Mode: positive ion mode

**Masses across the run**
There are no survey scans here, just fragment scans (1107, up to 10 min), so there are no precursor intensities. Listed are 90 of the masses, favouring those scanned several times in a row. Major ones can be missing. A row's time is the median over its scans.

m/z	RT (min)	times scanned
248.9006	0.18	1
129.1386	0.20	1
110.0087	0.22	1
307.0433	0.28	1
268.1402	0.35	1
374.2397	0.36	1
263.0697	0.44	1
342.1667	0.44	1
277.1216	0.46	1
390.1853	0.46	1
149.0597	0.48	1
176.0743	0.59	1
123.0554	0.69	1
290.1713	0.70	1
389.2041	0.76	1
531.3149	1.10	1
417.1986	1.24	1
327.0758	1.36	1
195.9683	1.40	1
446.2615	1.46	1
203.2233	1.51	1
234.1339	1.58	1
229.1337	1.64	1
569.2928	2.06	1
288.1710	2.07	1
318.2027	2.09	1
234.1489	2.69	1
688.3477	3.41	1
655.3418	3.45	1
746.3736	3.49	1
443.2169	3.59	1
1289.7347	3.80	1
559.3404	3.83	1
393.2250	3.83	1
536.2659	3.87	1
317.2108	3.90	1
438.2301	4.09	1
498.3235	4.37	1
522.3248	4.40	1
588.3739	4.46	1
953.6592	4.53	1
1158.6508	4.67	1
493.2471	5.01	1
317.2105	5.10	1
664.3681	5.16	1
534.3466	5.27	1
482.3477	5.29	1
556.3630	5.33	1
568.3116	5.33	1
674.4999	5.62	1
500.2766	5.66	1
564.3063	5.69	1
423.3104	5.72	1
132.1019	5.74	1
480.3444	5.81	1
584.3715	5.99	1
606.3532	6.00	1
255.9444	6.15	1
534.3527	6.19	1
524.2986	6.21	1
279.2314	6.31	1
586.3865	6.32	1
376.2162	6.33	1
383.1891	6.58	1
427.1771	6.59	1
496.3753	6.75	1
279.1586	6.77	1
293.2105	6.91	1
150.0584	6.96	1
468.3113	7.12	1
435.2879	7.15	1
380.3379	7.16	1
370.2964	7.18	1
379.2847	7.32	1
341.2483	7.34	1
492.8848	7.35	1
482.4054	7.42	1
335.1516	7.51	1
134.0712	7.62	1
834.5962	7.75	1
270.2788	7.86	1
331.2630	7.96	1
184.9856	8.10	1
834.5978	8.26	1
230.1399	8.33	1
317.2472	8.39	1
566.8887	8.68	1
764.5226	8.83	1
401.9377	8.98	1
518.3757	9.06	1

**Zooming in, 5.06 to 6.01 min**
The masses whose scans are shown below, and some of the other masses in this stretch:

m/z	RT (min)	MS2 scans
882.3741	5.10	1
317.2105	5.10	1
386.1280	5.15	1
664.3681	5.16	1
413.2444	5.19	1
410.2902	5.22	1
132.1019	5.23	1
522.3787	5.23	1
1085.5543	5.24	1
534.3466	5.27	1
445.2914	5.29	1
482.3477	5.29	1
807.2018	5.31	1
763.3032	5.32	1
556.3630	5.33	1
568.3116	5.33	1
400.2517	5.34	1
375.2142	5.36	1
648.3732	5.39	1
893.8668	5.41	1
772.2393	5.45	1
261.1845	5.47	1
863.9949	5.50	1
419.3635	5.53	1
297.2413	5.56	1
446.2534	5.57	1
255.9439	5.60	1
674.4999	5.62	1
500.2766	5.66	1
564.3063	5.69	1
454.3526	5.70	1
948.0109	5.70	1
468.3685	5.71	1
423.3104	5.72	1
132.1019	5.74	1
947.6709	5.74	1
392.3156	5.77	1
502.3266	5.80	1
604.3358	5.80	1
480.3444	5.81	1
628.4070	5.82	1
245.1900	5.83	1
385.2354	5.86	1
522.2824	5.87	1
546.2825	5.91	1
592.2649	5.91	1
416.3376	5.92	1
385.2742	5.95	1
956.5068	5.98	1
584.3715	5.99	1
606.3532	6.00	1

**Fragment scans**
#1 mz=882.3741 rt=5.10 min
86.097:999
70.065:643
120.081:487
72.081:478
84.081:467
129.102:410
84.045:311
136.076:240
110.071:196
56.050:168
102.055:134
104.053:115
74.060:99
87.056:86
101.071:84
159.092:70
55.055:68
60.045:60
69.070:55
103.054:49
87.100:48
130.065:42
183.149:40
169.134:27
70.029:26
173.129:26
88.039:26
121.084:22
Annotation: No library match. No confident formula. Low-mass fragments fit 159.092 C10H11N2+, 136.076 C8H10NO+, 129.102 C6H13N2O+, 120.081 C8H10N+, 110.071 C5H8N3+, 102.055 C4H8NO2+, 101.071 C4H9N2O+, 87.056 C3H7N2O+, 86.097 C5H12N+, 84.081 C5H10N+, 84.045 C4H6NO+, 74.060 C3H8NO+, 72.081 C4H10N+, 70.065 C4H8N+, 69.070 C5H9+, 60.045 C2H6NO+, 56.050 C3H6N+, 55.055 C4H7+.

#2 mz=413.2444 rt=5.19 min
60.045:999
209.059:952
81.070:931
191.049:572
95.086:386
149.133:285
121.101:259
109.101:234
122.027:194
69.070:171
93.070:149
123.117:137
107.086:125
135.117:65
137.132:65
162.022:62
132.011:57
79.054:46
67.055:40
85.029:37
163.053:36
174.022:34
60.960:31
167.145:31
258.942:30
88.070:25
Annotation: C21H37N2O4S+; most likely C21H36N2O4S as [M+H]+. No structure assigned. (p = 0.94).
Peak assignments: m/z 60.045 C2H6NO+; m/z 67.055 C5H7+; m/z 69.070 C5H9+; m/z 79.054 C6H7+; m/z 81.070 C6H9+; m/z 93.070 C7H9+; m/z 95.086 C7H11+; m/z 107.086 C8H11+; m/z 109.101 C8H13+; m/z 121.101 C9H13+; m/z 122.027 C3H8NO2S+; m/z 123.117 C9H15+; m/z 132.011 C4H6NO2S+; m/z 135.117 C10H15+; m/z 137.132 C10H17+; m/z 149.133 C11H17+; m/z 162.022 C5H8NO3S+
Structure candidates for C21H36N2O4S [M+H]+, most likely first: CC(C)=CCCC(C)=CCCC(C)=CCSCC(NC(=O)C(N)CO)C(=O)O (in silico) 0.21; not listed 0.79

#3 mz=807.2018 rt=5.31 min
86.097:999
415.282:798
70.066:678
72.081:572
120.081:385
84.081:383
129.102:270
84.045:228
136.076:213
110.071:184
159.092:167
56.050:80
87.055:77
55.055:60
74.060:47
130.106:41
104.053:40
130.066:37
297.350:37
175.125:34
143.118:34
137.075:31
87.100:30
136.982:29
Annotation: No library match. No confident formula. Low-mass fragments fit 159.092 C10H11N2+, 136.076 C8H10NO+, 129.102 C6H13N2O+, 120.081 C8H10N+, 110.071 C5H8N3+, 87.055 C3H7N2O+, 86.097 C5H12N+, 84.081 C5H10N+, 84.045 C4H6NO+, 72.081 C4H10N+, 70.066 C4H8N+, 56.050 C3H6N+, 55.055 C4H7+.

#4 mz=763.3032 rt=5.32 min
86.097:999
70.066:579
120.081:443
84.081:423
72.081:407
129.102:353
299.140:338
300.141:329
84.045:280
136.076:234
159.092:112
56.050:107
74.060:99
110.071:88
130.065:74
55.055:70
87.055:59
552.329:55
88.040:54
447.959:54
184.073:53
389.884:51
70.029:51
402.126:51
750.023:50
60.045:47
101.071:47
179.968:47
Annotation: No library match. No confident formula. Low-mass fragments fit 159.092 C10H11N2+, 136.076 C8H10NO+, 130.065 C9H8N+, 129.102 C6H13N2O+, 120.081 C8H10N+, 110.071 C5H8N3+, 88.040 C3H6NO2+, 87.055 C3H7N2O+, 86.097 C5H12N+, 84.081 C5H10N+, 84.045 C4H6NO+, 74.060 C3H8NO+, 72.081 C4H10N+, 70.066 C4H8N+, 70.029 C3H4NO+, 56.050 C3H6N+, 55.055 C4H7+.

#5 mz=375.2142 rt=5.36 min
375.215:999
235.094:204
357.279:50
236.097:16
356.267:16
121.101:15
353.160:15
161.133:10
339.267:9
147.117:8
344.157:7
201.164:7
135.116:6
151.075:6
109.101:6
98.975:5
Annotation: C20H32NaO5+; most likely C20H32O5 as [M+Na]+. No structure assigned. (p = 0.96).
Peak assignments: m/z 121.101 C9H13+; m/z 147.117 C11H15+; m/z 161.133 C12H17+; m/z 235.094 C11H16NaO4+ (loss of C9H16O); m/z 375.215 C20H32NaO5+ (precursor)

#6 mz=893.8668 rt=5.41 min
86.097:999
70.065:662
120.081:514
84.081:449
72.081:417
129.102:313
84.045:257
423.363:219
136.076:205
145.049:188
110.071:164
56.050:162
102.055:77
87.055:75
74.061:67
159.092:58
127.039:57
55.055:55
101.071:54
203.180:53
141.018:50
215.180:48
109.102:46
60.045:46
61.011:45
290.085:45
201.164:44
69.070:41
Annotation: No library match. No confident formula. Low-mass fragments fit 159.092 C10H11N2+, 136.076 C8H10NO+, 129.102 C6H13N2O+, 120.081 C8H10N+, 110.071 C5H8N3+, 102.055 C4H8NO2+, 101.071 C4H9N2O+, 87.055 C3H7N2O+, 86.097 C5H12N+, 84.081 C5H10N+, 84.045 C4H6NO+, 74.061 C3H8NO+, 72.081 C4H10N+, 70.065 C4H8N+, 56.050 C3H6N+, 55.055 C4H7+.

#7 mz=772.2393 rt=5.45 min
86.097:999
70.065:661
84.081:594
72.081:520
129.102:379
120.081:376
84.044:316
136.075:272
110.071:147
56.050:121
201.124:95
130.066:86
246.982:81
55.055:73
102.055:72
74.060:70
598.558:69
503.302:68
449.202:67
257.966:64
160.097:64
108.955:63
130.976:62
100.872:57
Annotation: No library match. No confident formula. Low-mass fragments fit 160.097 C7H14NO3+, 129.102 C6H13N2O+, 120.081 C8H10N+, 110.071 C5H8N3+, 102.055 C4H8NO2+, 86.097 C5H12N+, 84.081 C5H10N+, 84.044 C4H6NO+, 74.060 C3H8NO+, 72.081 C4H10N+, 70.065 C4H8N+, 56.050 C3H6N+, 55.055 C4H7+.

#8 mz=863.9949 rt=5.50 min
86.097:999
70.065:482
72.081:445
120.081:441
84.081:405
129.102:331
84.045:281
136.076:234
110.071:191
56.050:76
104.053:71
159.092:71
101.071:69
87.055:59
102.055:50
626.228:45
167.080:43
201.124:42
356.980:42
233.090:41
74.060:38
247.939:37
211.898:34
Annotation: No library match. No confident formula. Low-mass fragments fit 159.092 C10H11N2+, 136.076 C8H10NO+, 129.102 C6H13N2O+, 120.081 C8H10N+, 110.071 C5H8N3+, 101.071 C4H9N2O+, 87.055 C3H7N2O+, 86.097 C5H12N+, 84.081 C5H10N+, 84.045 C4H6NO+, 72.081 C4H10N+, 70.065 C4H8N+, 56.050 C3H6N+.

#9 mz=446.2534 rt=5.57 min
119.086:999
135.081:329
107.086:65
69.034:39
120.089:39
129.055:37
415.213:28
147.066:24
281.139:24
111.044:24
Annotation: Ion formula C25H36NO6+; adduct and structure open. (p = 1.00).
Peak assignments: m/z 107.086 C8H11+; m/z 119.086 C9H11+; m/z 135.081 C9H11O+

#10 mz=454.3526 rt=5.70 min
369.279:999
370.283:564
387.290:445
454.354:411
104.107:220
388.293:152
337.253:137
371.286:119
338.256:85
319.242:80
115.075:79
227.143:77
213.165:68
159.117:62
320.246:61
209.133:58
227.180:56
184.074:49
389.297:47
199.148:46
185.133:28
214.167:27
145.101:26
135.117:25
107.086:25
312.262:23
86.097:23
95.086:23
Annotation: Ion formula C26H48NO5+; adduct and structure open. (p = 0.94). Likely class: Steroids and steroid derivatives.
Peak assignments: m/z 115.075 C6H11O2+; m/z 159.117 C12H15+; m/z 199.148 C15H19+; m/z 209.133 C16H17+; m/z 213.165 C16H21+; m/z 227.143 C16H19O+; m/z 227.180 C17H23+; m/z 337.253 C24H33O+; m/z 369.279 C25H37O2+; m/z 387.290 C25H39O3+; m/z 454.354 C26H48NO5+ (precursor)

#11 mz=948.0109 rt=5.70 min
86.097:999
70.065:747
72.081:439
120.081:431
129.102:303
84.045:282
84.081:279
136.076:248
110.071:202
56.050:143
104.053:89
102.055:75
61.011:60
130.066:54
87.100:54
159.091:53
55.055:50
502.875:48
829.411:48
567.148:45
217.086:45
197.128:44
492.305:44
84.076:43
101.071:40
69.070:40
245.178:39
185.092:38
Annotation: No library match. No confident formula. Low-mass fragments fit 159.091 C10H11N2+, 136.076 C8H10NO+, 130.066 C9H8N+, 129.102 C6H13N2O+, 120.081 C8H10N+, 110.071 C5H8N3+, 102.055 C4H8NO2+, 86.097 C5H12N+, 84.081 C5H10N+, 84.045 C4H6NO+, 72.081 C4H10N+, 70.065 C4H8N+, 56.050 C3H6N+.

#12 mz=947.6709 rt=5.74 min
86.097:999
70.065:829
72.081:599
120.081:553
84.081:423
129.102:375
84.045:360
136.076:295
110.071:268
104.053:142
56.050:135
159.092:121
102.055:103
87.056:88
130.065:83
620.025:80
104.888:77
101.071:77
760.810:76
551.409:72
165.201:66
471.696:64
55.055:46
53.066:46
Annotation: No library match. No confident formula. Low-mass fragments fit 159.092 C10H11N2+, 136.076 C8H10NO+, 130.065 C9H8N+, 129.102 C6H13N2O+, 120.081 C8H10N+, 110.071 C5H8N3+, 102.055 C4H8NO2+, 101.071 C4H9N2O+, 87.056 C3H7N2O+, 86.097 C5H12N+, 84.081 C5H10N+, 84.045 C4H6NO+, 72.081 C4H10N+, 70.065 C4H8N+, 56.050 C3H6N+.

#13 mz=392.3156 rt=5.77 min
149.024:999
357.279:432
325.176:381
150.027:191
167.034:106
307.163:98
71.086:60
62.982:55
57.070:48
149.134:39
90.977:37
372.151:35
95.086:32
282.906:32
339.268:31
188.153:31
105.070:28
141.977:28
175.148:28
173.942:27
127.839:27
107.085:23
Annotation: Ion formula C24H42NO3+; adduct and structure open. (p = 0.94).
Peak assignments: m/z 57.070 C4H9+; m/z 71.086 C5H11+; m/z 149.024 C8H5O3+; m/z 357.279 C24H37O2+ (loss of H2O + NH3)

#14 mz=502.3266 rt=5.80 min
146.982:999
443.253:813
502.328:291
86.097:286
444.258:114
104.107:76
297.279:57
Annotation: C24H50NNaO6P+; most likely C24H50NO6P as [M+Na]+. No structure assigned. (p = 0.96).
Peak assignments: m/z 86.097 C5H12N+; m/z 104.107 C5H14NO+; m/z 146.982 C2H5NaO4P+; m/z 297.279 C19H37O2+; m/z 443.253 C21H41NaO6P+ (loss of C3H9N); m/z 502.328 C24H50NNaO6P+ (precursor)

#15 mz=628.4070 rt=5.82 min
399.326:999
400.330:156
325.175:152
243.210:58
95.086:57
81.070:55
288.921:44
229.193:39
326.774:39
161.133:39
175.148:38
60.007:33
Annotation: C33H58NO10+; most likely C33H54O10 as [M+NH4]+. No structure assigned. This scan alone may not settle the call. (p = 0.85).
Peak assignments: m/z 81.070 C6H9+; m/z 95.086 C7H11+; m/z 243.210 C18H27+; m/z 399.326 C27H43O2+

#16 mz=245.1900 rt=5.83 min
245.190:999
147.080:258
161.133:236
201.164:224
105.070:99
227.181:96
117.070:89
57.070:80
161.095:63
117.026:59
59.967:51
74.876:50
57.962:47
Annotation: Ion formula C17H25O+; adduct and structure open. (p = 0.99).
Peak assignments: m/z 57.070 C4H9+ (loss of C13H16O); m/z 105.070 C8H9+ (loss of C9H16O); m/z 117.070 C9H9+ (loss of C8H16O); m/z 147.080 C10H11O+ (loss of C7H14); m/z 161.095 C11H13O+ (loss of C6H12); m/z 161.133 C12H17+ (loss of C5H8O); m/z 201.164 C15H21+ (loss of C2H4O); m/z 245.190 C17H25O+ (precursor)

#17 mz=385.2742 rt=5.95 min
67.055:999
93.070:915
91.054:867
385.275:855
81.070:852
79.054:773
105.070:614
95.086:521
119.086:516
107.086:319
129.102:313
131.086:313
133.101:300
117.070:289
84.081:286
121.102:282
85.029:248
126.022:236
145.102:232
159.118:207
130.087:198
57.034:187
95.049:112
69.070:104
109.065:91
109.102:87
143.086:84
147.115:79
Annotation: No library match. No confident formula. Low-mass fragments fit 159.118 C12H15+, 145.102 C11H13+, 143.086 C11H11+, 133.101 C10H13+, 131.086 C10H11+, 130.087 C6H12NO2+, 129.102 C6H13N2O+, 121.102 C9H13+, 119.086 C9H11+, 117.070 C9H9+, 109.102 C8H13+, 109.065 C7H9O+, 107.086 C8H11+, 105.070 C8H9+, 95.086 C7H11+, 95.049 C6H7O+, 93.070 C7H9+, 91.054 C7H7+, 85.029 C4H5O2+, 84.081 C5H10N+, 81.070 C6H9+, 79.054 C6H7+, 69.070 C5H9+, 67.055 C5H7+, 57.034 C3H5O+.

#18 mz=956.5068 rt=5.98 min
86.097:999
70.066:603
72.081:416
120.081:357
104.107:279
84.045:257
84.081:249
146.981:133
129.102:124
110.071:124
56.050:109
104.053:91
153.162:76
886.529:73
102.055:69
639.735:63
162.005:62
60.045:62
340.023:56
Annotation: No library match. No confident formula. Low-mass fragments fit 129.102 C6H13N2O+, 120.081 C8H10N+, 110.071 C5H8N3+, 104.107 C5H14NO+, 102.055 C4H8NO2+, 86.097 C5H12N+, 84.081 C5H10N+, 84.045 C4H6NO+, 72.081 C4H10N+, 70.066 C4H8N+, 60.045 C2H6NO+, 56.050 C3H6N+.

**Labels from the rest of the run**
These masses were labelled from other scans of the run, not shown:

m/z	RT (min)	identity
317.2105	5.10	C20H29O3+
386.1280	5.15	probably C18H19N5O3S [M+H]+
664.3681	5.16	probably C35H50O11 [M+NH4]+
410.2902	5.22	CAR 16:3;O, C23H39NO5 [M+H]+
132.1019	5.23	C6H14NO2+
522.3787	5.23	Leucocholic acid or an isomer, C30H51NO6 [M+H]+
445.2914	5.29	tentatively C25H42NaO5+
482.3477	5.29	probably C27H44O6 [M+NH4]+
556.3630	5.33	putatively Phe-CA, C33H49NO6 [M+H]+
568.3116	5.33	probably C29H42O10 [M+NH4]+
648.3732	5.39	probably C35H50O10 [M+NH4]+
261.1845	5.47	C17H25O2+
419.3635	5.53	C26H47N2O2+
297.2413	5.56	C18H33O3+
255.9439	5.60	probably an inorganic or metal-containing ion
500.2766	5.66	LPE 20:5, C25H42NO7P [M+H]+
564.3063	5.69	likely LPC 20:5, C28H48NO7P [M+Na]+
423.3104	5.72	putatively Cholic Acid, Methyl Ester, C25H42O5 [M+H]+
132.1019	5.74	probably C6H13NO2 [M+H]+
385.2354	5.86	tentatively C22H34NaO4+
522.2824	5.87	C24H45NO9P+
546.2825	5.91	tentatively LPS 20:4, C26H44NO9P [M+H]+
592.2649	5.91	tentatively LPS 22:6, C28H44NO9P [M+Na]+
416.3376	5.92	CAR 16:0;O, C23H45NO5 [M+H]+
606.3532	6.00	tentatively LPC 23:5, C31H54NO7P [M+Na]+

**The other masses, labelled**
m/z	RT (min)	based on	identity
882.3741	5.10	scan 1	unknown
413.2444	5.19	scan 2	probably C21H36N2O4S [M+H]+
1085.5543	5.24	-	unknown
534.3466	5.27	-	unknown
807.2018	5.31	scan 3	unknown
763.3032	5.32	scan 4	unknown
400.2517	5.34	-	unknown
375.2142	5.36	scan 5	probably C20H32O5 [M+Na]+
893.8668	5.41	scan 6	unknown
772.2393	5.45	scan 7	unknown
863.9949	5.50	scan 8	unknown
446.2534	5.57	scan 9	C25H36NO6+
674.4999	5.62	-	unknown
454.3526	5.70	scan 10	C26H48NO5+
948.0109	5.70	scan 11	unknown
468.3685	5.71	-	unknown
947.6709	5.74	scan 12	unknown
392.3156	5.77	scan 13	C24H42NO3+
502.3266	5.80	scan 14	probably C24H50NO6P [M+Na]+
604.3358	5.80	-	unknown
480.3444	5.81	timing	probably [M+H]+ of the molecule that gives 502.3266 (C24H50NO6P)
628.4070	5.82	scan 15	probably C33H54O10 [M+NH4]+
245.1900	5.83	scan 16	C17H25O+
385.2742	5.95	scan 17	unknown
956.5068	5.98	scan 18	unknown
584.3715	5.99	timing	probably [M+H]+ of the molecule that gives 606.3532 (tentatively LPC 23:5)

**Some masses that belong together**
- At 5.80 min, 2 masses probably come from one molecule, C24H50NO6P: 502.3266 [M+Na]+ and 480.3444 [M+H]+.
- At 6.00 min, 2 masses probably come from one molecule, tentatively LPC 23:5 (C31H54NO7P): 606.3532 [M+Na]+ and 584.3715 [M+H]+.